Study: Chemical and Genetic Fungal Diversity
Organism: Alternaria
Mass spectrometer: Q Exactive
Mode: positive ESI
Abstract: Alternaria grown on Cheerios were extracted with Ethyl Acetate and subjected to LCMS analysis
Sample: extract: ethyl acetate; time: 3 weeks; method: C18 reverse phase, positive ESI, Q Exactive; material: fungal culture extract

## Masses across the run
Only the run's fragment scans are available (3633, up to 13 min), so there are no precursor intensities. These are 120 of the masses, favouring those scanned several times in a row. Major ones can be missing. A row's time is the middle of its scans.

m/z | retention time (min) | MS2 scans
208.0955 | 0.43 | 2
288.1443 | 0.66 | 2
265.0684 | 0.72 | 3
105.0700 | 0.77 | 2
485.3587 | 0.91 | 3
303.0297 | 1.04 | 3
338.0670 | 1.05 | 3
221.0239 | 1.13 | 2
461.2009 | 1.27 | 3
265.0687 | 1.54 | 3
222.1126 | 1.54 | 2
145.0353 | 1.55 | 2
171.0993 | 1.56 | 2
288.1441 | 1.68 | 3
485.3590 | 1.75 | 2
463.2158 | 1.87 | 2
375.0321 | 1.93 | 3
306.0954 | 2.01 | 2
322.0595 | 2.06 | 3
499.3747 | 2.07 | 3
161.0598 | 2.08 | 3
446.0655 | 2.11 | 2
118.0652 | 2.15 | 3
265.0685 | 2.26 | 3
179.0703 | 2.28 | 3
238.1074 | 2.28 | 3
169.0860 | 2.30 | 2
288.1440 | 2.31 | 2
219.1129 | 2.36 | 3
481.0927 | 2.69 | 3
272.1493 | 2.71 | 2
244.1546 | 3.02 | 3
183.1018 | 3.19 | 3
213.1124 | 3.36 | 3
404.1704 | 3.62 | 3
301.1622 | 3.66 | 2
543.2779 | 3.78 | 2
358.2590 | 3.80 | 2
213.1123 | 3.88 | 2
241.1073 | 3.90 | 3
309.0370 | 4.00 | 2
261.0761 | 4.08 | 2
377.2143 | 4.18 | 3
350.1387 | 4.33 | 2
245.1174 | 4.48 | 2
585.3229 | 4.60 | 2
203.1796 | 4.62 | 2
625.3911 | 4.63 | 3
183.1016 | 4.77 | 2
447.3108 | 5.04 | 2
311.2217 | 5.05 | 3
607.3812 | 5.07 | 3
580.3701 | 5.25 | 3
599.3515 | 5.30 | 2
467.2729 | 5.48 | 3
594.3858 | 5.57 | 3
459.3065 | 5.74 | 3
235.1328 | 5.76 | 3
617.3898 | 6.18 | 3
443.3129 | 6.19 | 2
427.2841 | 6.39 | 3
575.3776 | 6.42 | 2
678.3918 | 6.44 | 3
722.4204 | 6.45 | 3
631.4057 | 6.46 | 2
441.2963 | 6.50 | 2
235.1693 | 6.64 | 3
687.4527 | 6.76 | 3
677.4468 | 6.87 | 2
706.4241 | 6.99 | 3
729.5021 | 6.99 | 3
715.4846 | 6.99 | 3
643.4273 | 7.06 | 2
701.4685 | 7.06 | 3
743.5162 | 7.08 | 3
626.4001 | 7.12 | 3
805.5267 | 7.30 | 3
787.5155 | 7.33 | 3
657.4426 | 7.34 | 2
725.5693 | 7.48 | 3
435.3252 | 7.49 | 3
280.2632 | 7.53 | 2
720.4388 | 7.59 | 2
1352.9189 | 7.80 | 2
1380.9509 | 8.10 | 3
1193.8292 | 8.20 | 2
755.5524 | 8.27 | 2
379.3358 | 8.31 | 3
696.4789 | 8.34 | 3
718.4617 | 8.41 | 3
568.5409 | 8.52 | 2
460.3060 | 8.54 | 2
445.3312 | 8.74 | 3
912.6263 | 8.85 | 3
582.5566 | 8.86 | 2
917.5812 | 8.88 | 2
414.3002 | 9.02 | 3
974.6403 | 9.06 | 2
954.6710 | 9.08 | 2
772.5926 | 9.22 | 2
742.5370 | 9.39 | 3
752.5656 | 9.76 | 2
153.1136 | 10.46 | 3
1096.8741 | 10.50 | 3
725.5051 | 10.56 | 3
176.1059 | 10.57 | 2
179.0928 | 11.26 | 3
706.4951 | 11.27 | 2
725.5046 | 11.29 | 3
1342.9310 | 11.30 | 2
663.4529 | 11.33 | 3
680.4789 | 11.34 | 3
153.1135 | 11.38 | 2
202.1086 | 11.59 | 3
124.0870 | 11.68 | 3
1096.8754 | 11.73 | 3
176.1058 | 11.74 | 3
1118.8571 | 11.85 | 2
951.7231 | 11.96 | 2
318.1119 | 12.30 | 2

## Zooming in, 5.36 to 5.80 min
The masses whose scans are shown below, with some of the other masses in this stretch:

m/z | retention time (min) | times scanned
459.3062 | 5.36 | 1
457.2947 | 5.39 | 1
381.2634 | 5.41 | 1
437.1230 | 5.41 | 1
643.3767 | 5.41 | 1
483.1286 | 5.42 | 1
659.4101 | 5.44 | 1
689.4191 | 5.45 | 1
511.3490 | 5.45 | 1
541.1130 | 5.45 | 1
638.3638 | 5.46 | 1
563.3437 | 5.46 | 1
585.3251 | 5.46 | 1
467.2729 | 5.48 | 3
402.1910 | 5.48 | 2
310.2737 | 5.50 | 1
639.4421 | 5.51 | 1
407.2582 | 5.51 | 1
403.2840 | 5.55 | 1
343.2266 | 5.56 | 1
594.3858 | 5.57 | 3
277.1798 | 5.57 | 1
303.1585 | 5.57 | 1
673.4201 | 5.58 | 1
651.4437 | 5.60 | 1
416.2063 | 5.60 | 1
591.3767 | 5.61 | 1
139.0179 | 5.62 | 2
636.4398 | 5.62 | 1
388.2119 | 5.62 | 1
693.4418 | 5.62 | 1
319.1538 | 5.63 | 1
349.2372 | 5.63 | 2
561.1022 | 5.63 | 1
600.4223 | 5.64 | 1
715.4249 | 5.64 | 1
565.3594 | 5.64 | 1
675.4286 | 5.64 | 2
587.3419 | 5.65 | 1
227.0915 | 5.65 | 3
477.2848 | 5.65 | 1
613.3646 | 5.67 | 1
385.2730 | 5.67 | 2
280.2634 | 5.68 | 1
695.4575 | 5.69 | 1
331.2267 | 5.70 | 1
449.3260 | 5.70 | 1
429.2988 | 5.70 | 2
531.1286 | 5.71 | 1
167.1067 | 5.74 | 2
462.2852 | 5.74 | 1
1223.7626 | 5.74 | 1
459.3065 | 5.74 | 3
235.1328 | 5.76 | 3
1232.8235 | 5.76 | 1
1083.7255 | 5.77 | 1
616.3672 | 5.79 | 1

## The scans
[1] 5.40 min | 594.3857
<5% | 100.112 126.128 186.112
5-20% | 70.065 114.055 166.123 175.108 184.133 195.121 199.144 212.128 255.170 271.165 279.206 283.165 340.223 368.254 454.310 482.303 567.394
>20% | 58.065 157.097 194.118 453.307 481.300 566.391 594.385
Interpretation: C30H52N5O7+; most likely C30H51N5O7 as [M+H]+. No structure assigned. Estimated probability 1.00. Likely class: Peptidomimetics.
Possible structures for C30H51N5O7 [M+H]+ (probability):
Destruxin B, CCC(C)C1N=C(O)C2CCCN2C(=O)C(CC(C)C)OC(=O)CCN=C(O)C(C)N(C)C(=O)C(C(C)C)N(C)C1=O, p=0.11
Bursaphelocide-B, CCC(C)C1N=C(O)C2CCCN2C(=O)C(C(C)CC)OC(=O)CCN=C(O)C(C)N(C)C(=O)C(C(C)C)N(C)C1=O, p=0.04
other, p=0.85
Annotated peaks:
m/z 594.385 C30H52N5O7+ (precursor)
m/z 566.391 C29H52N5O6+ (CO lost)
m/z 481.300 C24H41N4O6+
m/z 453.307 C23H41N4O5+
m/z 368.254 C19H34N3O4+
m/z 340.223 C17H30N3O4+
m/z 283.165 C14H23N2O4+
m/z 279.206 C16H27N2O2+
m/z 271.165 C13H23N2O4+
m/z 255.170 C13H23N2O3+
m/z 212.128 C11H18NO3+
m/z 199.144 C10H19N2O2+
m/z 194.118 C11H16NO2+
m/z 186.112 C9H16NO3+
m/z 184.133 C10H18NO2+
m/z 175.108 C7H15N2O3+
m/z 166.123 C10H16NO+
m/z 157.097 C7H13N2O2+
m/z 126.128 C8H16N+
m/z 114.055 C5H8NO2+
m/z 100.112 C6H14N+
m/z 70.065 C4H8N+
m/z 58.065 C3H8N+

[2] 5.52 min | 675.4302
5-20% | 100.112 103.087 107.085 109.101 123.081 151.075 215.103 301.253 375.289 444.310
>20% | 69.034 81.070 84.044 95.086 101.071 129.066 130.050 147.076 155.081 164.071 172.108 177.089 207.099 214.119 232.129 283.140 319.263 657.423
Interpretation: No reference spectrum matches. Candidate ion formulas, none certain: C34H60N4NaO8+ 0.19. By mass alone: 172.108 C7H14N3O2+, 155.081 C7H11N2O2+, 147.076 C5H11N2O3+, 130.050 C5H8NO3+, 129.066 C5H9N2O2+, 123.081 C8H11O+, 109.101 C8H13+, 107.085 C8H11+, 103.087 C4H11N2O+, 101.071 C4H9N2O+, 100.112 C6H14N+, 95.086 C7H11+, 84.044 C4H6NO+, 81.070 C6H9+, 69.034 C4H5O+.

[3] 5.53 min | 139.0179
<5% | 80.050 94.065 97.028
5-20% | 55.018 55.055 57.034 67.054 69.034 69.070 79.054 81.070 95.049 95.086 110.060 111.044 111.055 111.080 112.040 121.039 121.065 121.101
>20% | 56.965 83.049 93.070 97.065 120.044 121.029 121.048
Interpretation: Reads as calcium adduct ion (CaC4H7N2O+). A better scan would help confirm this. Estimated probability 0.77.

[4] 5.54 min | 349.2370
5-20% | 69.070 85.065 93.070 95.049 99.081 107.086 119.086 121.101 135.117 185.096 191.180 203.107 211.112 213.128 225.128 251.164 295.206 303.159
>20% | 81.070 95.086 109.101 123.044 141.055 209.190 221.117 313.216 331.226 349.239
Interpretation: Composition C21H33O4+; not identified further. Estimated probability 1.00. Likely class: Prenol lipids.
Annotated peaks:
m/z 349.239 C21H33O4+ (precursor)
m/z 331.226 C21H31O3+ (H2O lost)
m/z 313.216 C21H29O2+ (2 H2O lost)
m/z 295.206 C21H27O+ (3 H2O lost)
m/z 251.164 C15H23O3+ (C6H10O lost)
m/z 221.117 C13H17O3+
m/z 209.190 C14H25O+
m/z 203.107 C13H15O2+
m/z 191.180 C14H23+
m/z 185.096 C13H13O+
m/z 141.055 C7H9O3+
m/z 135.117 C10H15+
m/z 123.044 C7H7O2+
m/z 121.101 C9H13+
m/z 119.086 C9H11+
m/z 109.101 C8H13+
m/z 107.086 C8H11+
m/z 99.081 C6H11O+
m/z 95.086 C7H11+
m/z 95.049 C6H7O+
m/z 93.070 C7H9+
m/z 85.065 C5H9O+
m/z 81.070 C6H9+
m/z 69.070 C5H9+

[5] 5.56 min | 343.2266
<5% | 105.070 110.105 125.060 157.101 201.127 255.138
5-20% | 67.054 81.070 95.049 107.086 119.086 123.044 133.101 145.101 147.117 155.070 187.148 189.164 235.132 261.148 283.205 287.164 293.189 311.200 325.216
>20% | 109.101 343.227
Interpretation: Composition C22H31O3+; not identified further. Estimated probability 1.00. Likely class: Prenol lipids.
Annotated peaks:
m/z 343.227 C22H31O3+ (precursor)
m/z 325.216 C22H29O2+ (H2O lost)
m/z 311.200 C21H27O2+ (CH4O lost)
m/z 293.189 C21H25O+
m/z 287.164 C18H23O3+ (C4H8 lost)
m/z 283.205 C20H27O+ (C2H4O2 lost)
m/z 261.148 C16H21O3+ (C6H10 lost)
m/z 255.138 C17H19O2+ (C5H12O lost)
m/z 235.132 C14H19O3+
m/z 201.127 C14H17O+
m/z 189.164 C14H21+
m/z 187.148 C14H19+
m/z 157.101 C12H13+
m/z 155.070 C8H11O3+
m/z 147.117 C11H15+
m/z 145.101 C11H13+
m/z 133.101 C10H13+
m/z 125.060 C7H9O2+
m/z 123.044 C7H7O2+
m/z 119.086 C9H11+
m/z 109.101 C8H13+
m/z 107.086 C8H11+
m/z 105.070 C8H9+
m/z 95.049 C6H7O+
m/z 81.070 C6H9+
m/z 67.054 C5H7+

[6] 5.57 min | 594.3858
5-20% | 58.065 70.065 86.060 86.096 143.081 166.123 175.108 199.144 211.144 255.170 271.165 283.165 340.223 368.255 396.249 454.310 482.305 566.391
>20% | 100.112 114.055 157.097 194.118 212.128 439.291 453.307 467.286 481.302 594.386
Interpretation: Composition C30H52N5O7+; not identified further. Estimated probability 1.00. Likely class: Peptidomimetics.
Annotated peaks:
m/z 594.386 C30H52N5O7+ (precursor)
m/z 566.391 C29H52N5O6+ (CO lost)
m/z 481.302 C24H41N4O6+
m/z 467.286 C23H39N4O6+
m/z 453.307 C23H41N4O5+
m/z 439.291 C22H39N4O5+
m/z 396.249 C20H34N3O5+
m/z 368.255 C19H34N3O4+
m/z 340.223 C17H30N3O4+
m/z 283.165 C14H23N2O4+
m/z 271.165 C13H23N2O4+
m/z 255.170 C13H23N2O3+
m/z 212.128 C11H18NO3+
m/z 211.144 C11H19N2O2+
m/z 199.144 C10H19N2O2+
m/z 194.118 C11H16NO2+
m/z 175.108 C7H15N2O3+
m/z 166.123 C10H16NO+
m/z 157.097 C7H13N2O2+
m/z 143.081 C6H11N2O2+
m/z 114.055 C5H8NO2+
m/z 100.112 C6H14N+
m/z 86.096 C5H12N+
m/z 86.060 C4H8NO+
m/z 70.065 C4H8N+
m/z 58.065 C3H8N+

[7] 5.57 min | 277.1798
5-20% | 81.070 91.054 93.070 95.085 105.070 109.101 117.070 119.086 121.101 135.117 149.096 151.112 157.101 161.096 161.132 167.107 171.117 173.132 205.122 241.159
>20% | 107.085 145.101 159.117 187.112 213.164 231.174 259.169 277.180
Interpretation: Composition C17H25O3+; not identified further. Estimated probability 0.99.
Annotated peaks:
m/z 277.180 C17H25O3+ (precursor)
m/z 259.169 C17H23O2+ (H2O lost)
m/z 241.159 C17H21O+ (2 H2O lost)
m/z 231.174 C16H23O+ (CH2O2 lost)
m/z 213.164 C16H21+ (CH2O2 + H2O lost)
m/z 205.122 C13H17O2+ (C4H8O lost)
m/z 187.112 C13H15O+ (C4H10O2 lost)
m/z 173.132 C13H17+
m/z 171.117 C13H15+
m/z 167.107 C10H15O2+
m/z 161.132 C12H17+
m/z 161.096 C11H13O+
m/z 159.117 C12H15+
m/z 157.101 C12H13+
m/z 151.112 C10H15O+
m/z 149.096 C10H13O+
m/z 145.101 C11H13+
m/z 135.117 C10H15+
m/z 121.101 C9H13+
m/z 119.086 C9H11+
m/z 117.070 C9H9+
m/z 109.101 C8H13+
m/z 107.085 C8H11+
m/z 105.070 C8H9+
m/z 95.085 C7H11+
m/z 93.070 C7H9+
m/z 91.054 C7H7+
m/z 81.070 C6H9+

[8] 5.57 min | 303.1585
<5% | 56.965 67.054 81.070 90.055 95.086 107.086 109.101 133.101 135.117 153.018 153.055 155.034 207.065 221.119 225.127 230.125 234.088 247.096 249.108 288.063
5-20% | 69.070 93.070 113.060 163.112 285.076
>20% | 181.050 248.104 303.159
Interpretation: C18H23O4+; most likely C18H22O4 as [M+H]+. No structure assigned. Estimated probability 0.81.
Possible structures for C18H22O4 [M+H]+ (probability):
prosolanapyrone III, CC=CC=CCCCCC=Cc1cc(OC)c(C=O)c(=O)o1, p=0.33
Solanapyrone A, COc1cc(C2C(C)C=CC3CCCCC32)oc(=O)c1C=O, p=0.17
other, p=0.50
Annotated peaks:
m/z 303.159 C18H23O4+ (precursor)
m/z 248.104 C14H16O4+•
m/z 247.096 C14H15O4+ (C4H8 lost)
m/z 234.088 C13H14O4+•
m/z 225.127 C16H17O+ (C2H6O3 lost)
m/z 207.065 C11H11O4+ (C7H12 lost)
m/z 181.050 C9H9O4+
m/z 163.112 C11H15O+
m/z 155.034 C7H7O4+
m/z 153.055 C8H9O3+
m/z 153.018 C7H5O4+
m/z 135.117 C10H15+
m/z 133.101 C10H13+
m/z 113.060 C6H9O2+
m/z 109.101 C8H13+
m/z 107.086 C8H11+
m/z 95.086 C7H11+
m/z 93.070 C7H9+
m/z 81.070 C6H9+
m/z 69.070 C5H9+
m/z 67.054 C5H7+

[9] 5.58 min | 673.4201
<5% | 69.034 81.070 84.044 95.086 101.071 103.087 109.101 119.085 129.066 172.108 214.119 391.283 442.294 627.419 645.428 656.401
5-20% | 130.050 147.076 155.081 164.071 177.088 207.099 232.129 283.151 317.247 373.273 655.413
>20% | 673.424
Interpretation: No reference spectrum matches. No confident formula. By mass alone: 172.108 C7H14N3O2+, 155.081 C7H11N2O2+, 147.076 C5H11N2O3+, 130.050 C5H8NO3+, 129.066 C5H9N2O2+, 119.085 C9H11+, 109.101 C8H13+, 103.087 C4H11N2O+, 101.071 C4H9N2O+, 95.086 C7H11+, 84.044 C4H6NO+, 81.070 C6H9+, 69.034 C4H5O+.

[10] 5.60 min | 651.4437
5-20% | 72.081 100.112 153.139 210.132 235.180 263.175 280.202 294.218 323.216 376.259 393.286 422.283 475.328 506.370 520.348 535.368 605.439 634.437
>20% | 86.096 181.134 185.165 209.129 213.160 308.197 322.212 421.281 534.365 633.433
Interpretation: C33H59N6O7+; most likely C33H58N6O7 as [M+H]+. No structure assigned. Estimated probability 0.82.
Annotated peaks:
m/z 633.433 C33H57N6O6+ (H2O lost)
m/z 605.439 C32H57N6O5+ (CH2O2 lost)
m/z 534.365 C28H48N5O5+
m/z 520.348 C27H46N5O5+
m/z 506.370 C27H48N5O4+
m/z 475.328 C26H43N4O4+
m/z 421.281 C22H37N4O4+
m/z 376.259 C21H34N3O3+
m/z 322.212 C17H28N3O3+
m/z 308.197 C16H26N3O3+
m/z 294.218 C16H28N3O2+
m/z 280.202 C15H26N3O2+
m/z 263.175 C15H23N2O2+
m/z 235.180 C14H23N2O+
m/z 213.160 C11H21N2O2+
m/z 209.129 C11H17N2O2+
m/z 185.165 C10H21N2O+
m/z 181.134 C10H17N2O+
m/z 153.139 C9H17N2+
m/z 100.112 C6H14N+
m/z 86.096 C5H12N+
m/z 72.081 C4H10N+

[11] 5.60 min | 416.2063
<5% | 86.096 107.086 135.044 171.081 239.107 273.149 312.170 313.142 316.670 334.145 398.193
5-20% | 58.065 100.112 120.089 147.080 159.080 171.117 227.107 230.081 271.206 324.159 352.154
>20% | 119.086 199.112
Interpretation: Composition C23H30NO6+; not identified further. Estimated probability 0.95.
Annotated peaks:
m/z 352.154 C21H22NO4+
m/z 334.145 C21H20NO3+
m/z 324.159 C20H22NO3+ (C3H8O3 lost)
m/z 313.142 C19H21O4+
m/z 273.149 C17H21O3+
m/z 271.206 C19H27O+
m/z 239.107 C16H15O2+
m/z 230.081 C13H12NO3+
m/z 227.107 C15H15O2+
m/z 199.112 C14H15O+
m/z 171.117 C13H15+
m/z 171.081 C12H11O+
m/z 159.080 C11H11O+
m/z 147.080 C10H11O+
m/z 135.044 C8H7O2+
m/z 119.086 C9H11+
m/z 107.086 C8H11+
m/z 100.112 C6H14N+
m/z 86.096 C5H12N+
m/z 58.065 C3H8N+

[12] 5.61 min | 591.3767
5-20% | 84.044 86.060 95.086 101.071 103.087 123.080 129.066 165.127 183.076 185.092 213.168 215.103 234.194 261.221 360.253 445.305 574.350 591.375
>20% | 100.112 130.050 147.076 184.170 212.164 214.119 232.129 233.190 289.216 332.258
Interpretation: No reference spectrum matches. Candidate ion formulas, none certain: C31H51N4O7+ 0.33. By mass alone: 165.127 C11H17O+, 147.076 C5H11N2O3+, 130.050 C5H8NO3+, 129.066 C5H9N2O2+, 123.080 C8H11O+, 103.087 C4H11N2O+, 101.071 C4H9N2O+, 100.112 C6H14N+, 95.086 C7H11+, 86.060 C4H8NO+, 84.044 C4H6NO+.

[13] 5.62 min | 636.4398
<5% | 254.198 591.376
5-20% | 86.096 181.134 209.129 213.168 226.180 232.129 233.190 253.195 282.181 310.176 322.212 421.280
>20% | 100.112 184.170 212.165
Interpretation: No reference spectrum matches. No confident formula. By mass alone: 100.112 C6H14N+, 86.096 C5H12N+.

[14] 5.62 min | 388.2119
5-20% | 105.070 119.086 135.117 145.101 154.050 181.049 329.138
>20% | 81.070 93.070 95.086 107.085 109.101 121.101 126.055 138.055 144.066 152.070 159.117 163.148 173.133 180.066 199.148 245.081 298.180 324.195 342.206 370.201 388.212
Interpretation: Composition C22H30NO5+; not identified further. Estimated probability 1.00.
Annotated peaks:
m/z 388.212 C22H30NO5+ (precursor)
m/z 370.201 C22H28NO4+ (H2O lost)
m/z 342.206 C21H28NO3+ (CH2O2 lost)
m/z 329.138 C19H21O5+ (C3H9N lost)
m/z 324.195 C21H26NO2+ (CH2O2 + H2O lost)
m/z 298.180 C19H24NO2+ (C3H6O3 lost)
m/z 245.081 C14H13O4+
m/z 199.148 C15H19+
m/z 181.049 C9H9O4+
m/z 180.066 C9H10NO3+
m/z 173.133 C13H17+
m/z 163.148 C12H19+
m/z 159.117 C12H15+
m/z 154.050 C7H8NO3+
m/z 152.070 C8H10NO2+
m/z 145.101 C11H13+
m/z 144.066 C6H10NO3+
m/z 138.055 C7H8NO2+
m/z 135.117 C10H15+
m/z 126.055 C6H8NO2+
m/z 121.101 C9H13+
m/z 119.086 C9H11+
m/z 109.101 C8H13+
m/z 107.085 C8H11+
m/z 105.070 C8H9+
m/z 95.086 C7H11+
m/z 93.070 C7H9+
m/z 81.070 C6H9+

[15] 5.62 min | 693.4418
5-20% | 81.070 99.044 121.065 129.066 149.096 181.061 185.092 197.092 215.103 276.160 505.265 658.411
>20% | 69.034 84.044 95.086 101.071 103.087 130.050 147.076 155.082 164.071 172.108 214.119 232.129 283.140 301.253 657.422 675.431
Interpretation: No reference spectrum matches. Candidate ion formulas, none certain: C36H61N4O9+ 0.16. Precursor loses H2O to 675.431, 2 H2O to 657.422. By mass alone: 172.108 C7H14N3O2+, 155.082 C7H11N2O2+, 149.096 C10H13O+, 147.076 C5H11N2O3+, 130.050 C5H8NO3+, 129.066 C5H9N2O2+, 121.065 C8H9O+, 103.087 C4H11N2O+, 101.071 C4H9N2O+, 99.044 C5H7O2+, 95.086 C7H11+, 84.044 C4H6NO+, 81.070 C6H9+, 69.034 C4H5O+.

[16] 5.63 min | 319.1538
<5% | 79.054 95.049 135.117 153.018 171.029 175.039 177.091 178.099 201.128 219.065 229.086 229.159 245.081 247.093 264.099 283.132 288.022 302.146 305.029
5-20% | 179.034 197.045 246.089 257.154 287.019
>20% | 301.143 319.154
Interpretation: C18H23O5+; most likely C18H22O5 as [M+H]+. No structure assigned. Estimated probability 0.93.
Annotated peaks:
m/z 319.154 C18H23O5+ (precursor)
m/z 301.143 C18H21O4+ (H2O lost)
m/z 283.132 C18H19O3+ (2 H2O lost)
m/z 257.154 C17H21O2+ (CH2O3 lost)
m/z 246.089 C14H14O4+•
m/z 245.081 C14H13O4+ (C4H10O lost)
m/z 229.159 C16H21O+ (C2H2O4 lost)
m/z 229.086 C14H13O3+ (C4H10O2 lost)
m/z 219.065 C12H11O4+
m/z 201.128 C14H17O+
m/z 197.045 C9H9O5+
m/z 179.034 C9H7O4+
m/z 177.091 C11H13O2+
m/z 175.039 C10H7O3+
m/z 171.029 C7H7O5+
m/z 153.018 C7H5O4+
m/z 135.117 C10H15+
m/z 95.049 C6H7O+
m/z 79.054 C6H7+

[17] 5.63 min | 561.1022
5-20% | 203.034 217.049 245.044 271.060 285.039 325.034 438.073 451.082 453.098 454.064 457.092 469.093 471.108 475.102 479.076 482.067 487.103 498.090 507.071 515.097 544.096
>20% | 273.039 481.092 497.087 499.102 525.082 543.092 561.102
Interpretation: C29H21O12+; most likely C29H20O12 as [M+H]+. No structure assigned. Estimated probability 0.98.
Possible structures for C29H20O12 [M+H]+ (probability):
Alternarlactone B, COc1cc(O)c2c(c1)C1=CC(=O)C3(O)Oc4c(O)cc5oc(=O)c6c(O)cc(OC)cc6c5c4C3C1(C)OC2=O, p=0.13
Verrulactone E, COc1cc(O)c2c(c1)C1=CC(=O)C3(O)c4c(OC)cc(O)c5c(=O)oc6cc(O)c(O)c(c6c45)C3C1(C)OC2=O, p=0.10
other, p=0.77
Annotated peaks:
m/z 561.102 C29H21O12+ (precursor)
m/z 543.092 C29H19O11+ (H2O lost)
m/z 525.082 C29H17O10+ (2 H2O lost)
m/z 515.097 C28H19O10+ (CH2O2 lost)
m/z 507.071 C29H15O9+ (3 H2O lost)
m/z 499.102 C28H19O9+ (CH2O3 lost)
m/z 497.087 C28H17O9+ (CH2O2 + H2O lost)
m/z 487.103 C27H19O9+ (C2H2O3 lost)
m/z 481.092 C28H17O8+ (CH4O4 lost)
m/z 479.076 C28H15O8+
m/z 475.102 C26H19O9+ (C3H2O3 lost)
m/z 471.108 C27H19O8+ (C2H2O4 lost)
m/z 469.093 C27H17O8+ (C2H4O4 lost)
m/z 457.092 C26H17O8+
m/z 453.098 C27H17O7+
m/z 451.082 C27H15O7+
m/z 325.034 C17H9O7+
m/z 285.039 C15H9O6+
m/z 273.039 C14H9O6+
m/z 271.060 C15H11O5+
m/z 245.044 C13H9O5+
m/z 217.049 C12H9O4+
m/z 203.034 C11H7O4+

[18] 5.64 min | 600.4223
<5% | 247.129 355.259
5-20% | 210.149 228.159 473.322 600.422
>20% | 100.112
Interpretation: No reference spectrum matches. Candidate ion formulas, none certain: C31H58N3O8+ 0.16. By mass alone: 100.112 C6H14N+.

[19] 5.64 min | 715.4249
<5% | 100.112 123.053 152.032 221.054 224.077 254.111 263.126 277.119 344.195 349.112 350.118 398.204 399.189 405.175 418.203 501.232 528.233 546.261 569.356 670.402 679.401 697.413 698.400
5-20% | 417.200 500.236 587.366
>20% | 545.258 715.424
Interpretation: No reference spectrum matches. Candidate ion formulas, none certain: C36H60N4NaO9+ 0.12. By mass alone: 100.112 C6H14N+.

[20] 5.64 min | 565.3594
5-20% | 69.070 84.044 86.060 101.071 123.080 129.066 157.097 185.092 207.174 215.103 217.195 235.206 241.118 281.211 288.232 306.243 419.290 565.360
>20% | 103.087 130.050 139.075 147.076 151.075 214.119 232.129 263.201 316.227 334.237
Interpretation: C29H49N4O7+; most likely C29H48N4O7 as [M+H]+. No structure assigned. Estimated probability 0.84.
Annotated peaks:
m/z 565.360 C29H49N4O7+ (precursor)
m/z 419.290 C24H39N2O4+
m/z 334.237 C20H32NO3+
m/z 316.227 C20H30NO2+
m/z 306.243 C19H32NO2+
m/z 288.232 C19H30NO+
m/z 281.211 C17H29O3+
m/z 263.201 C17H27O2+
m/z 241.118 C11H17N2O4+
m/z 235.206 C16H27O+
m/z 232.129 C9H18N3O4+
m/z 217.195 C16H25+
m/z 215.103 C9H15N2O4+
m/z 214.119 C9H16N3O3+
m/z 207.174 C14H23O+
m/z 185.092 C8H13N2O3+
m/z 157.097 C7H13N2O2+
m/z 151.075 C9H11O2+
m/z 147.076 C5H11N2O3+
m/z 139.075 C8H11O2+
m/z 130.050 C5H8NO3+
m/z 129.066 C5H9N2O2+
m/z 123.080 C8H11O+
m/z 103.087 C4H11N2O+
m/z 101.071 C4H9N2O+
m/z 86.060 C4H8NO+
m/z 84.044 C4H6NO+
m/z 69.070 C5H9+

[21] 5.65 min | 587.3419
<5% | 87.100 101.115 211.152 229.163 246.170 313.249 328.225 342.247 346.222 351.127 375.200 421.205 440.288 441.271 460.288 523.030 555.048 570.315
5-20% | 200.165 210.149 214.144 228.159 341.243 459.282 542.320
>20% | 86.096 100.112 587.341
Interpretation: Comes out with scan 20, and the two masses fit one molecule, C29H48N4O7, as [M+H]+ there and [M+Na]+ here. That would make the ion C29H48N4NaO7+.
Annotated peaks:
m/z 587.341 C29H48N4NaO7+ (precursor)
m/z 570.315 C29H45N3NaO7+ (NH3 lost)
m/z 542.320 C28H45N3NaO6+ (CH3NO lost)
m/z 440.288 C24H39N3NaO3+
m/z 421.205 C18H30N4NaO6+
m/z 375.200 C17H28N4NaO4+
m/z 351.127 C13H20N4NaO6+
m/z 346.222 C17H32NO6+
m/z 341.243 C18H33N2O4+
m/z 328.225 C19H31NNaO2+
m/z 313.249 C17H33N2O3+
m/z 246.170 C12H24NO4+
m/z 228.159 C12H22NO3+
m/z 214.144 C11H20NO3+
m/z 210.149 C12H20NO2+
m/z 200.165 C11H22NO2+
m/z 100.112 C6H14N+
m/z 86.096 C5H12N+

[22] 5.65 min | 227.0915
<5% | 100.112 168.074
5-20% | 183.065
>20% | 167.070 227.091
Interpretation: C11H15O5+; most likely C11H14O5 as [M+H]+. No structure assigned. Estimated probability 0.90.
Annotated peaks:
m/z 227.091 C11H15O5+ (precursor)
m/z 183.065 C9H11O4+ (C2H4O lost)
m/z 167.070 C9H11O3+ (C2H4O2 lost)

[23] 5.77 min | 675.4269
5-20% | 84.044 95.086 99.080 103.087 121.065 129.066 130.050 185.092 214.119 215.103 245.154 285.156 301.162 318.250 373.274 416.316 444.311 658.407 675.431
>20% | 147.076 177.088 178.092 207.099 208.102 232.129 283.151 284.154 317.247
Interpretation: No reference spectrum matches. No confident formula. By mass alone: 147.076 C5H11N2O3+, 130.050 C5H8NO3+, 129.066 C5H9N2O2+, 121.065 C8H9O+, 103.087 C4H11N2O+, 99.080 C6H11O+, 95.086 C7H11+, 84.044 C4H6NO+.

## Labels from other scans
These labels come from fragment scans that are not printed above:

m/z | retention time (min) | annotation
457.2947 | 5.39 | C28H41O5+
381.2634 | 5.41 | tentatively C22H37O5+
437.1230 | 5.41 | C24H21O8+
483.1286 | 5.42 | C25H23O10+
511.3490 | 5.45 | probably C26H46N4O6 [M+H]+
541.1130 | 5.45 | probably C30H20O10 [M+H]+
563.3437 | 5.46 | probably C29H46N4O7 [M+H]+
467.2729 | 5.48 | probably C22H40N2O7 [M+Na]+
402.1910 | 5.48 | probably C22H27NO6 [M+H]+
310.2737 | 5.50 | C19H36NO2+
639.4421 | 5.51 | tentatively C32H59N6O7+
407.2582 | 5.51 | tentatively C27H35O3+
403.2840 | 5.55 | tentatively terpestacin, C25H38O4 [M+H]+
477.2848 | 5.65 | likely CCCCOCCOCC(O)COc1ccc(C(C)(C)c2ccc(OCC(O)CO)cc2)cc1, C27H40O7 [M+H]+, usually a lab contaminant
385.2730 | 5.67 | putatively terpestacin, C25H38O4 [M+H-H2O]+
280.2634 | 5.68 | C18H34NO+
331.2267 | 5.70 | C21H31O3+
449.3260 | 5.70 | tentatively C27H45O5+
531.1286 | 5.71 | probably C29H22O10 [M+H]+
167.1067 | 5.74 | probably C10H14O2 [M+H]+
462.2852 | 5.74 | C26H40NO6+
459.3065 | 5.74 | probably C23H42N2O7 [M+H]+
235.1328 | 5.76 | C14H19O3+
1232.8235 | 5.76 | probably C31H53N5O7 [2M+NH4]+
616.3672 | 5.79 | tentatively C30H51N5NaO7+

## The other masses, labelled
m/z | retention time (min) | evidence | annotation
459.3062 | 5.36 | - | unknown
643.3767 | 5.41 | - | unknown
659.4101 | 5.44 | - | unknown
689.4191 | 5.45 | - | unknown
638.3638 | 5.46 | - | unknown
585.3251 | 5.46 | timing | probably [M+Na]+ of the molecule that gives 563.3437 (C29H46N4O7)
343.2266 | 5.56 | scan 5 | C22H31O3+
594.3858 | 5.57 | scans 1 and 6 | probably C30H51N5O7 [M+H]+
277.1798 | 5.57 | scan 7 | C17H25O3+
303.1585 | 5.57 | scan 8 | probably C18H22O4 [M+H]+
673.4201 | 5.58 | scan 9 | unknown
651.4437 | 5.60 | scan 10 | probably C33H58N6O7 [M+H]+
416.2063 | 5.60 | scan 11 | C23H30NO6+
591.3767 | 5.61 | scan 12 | unknown
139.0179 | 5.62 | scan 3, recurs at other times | probably a calcium adduct ion (perhaps background, or a peak's tail)
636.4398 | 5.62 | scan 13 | unknown
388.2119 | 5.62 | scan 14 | C22H30NO5+
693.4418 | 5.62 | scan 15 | unknown
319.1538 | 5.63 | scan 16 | probably C18H22O5 [M+H]+
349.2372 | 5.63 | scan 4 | C21H33O4+
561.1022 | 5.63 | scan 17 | probably C29H20O12 [M+H]+
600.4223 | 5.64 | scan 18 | unknown
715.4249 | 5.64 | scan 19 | unknown
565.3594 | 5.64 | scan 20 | probably C29H48N4O7 [M+H]+
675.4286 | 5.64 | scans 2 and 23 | unknown
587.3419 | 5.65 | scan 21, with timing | probably [M+Na]+ of the molecule that gives 565.3594 (C29H48N4O7)
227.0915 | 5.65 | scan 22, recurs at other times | probably C11H14O5 [M+H]+ (perhaps background, or a peak's tail)
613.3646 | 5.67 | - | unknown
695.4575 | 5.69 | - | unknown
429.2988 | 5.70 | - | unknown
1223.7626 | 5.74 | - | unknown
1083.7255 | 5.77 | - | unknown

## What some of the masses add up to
- At 5.46 min, 2 masses probably come from one molecule, C29H46N4O7: 563.3437 [M+H]+ and 585.3251 [M+Na]+.
- At 5.64 min, 2 masses probably come from one molecule, C29H48N4O7: 565.3594 [M+H]+ and 587.3419 [M+Na]+.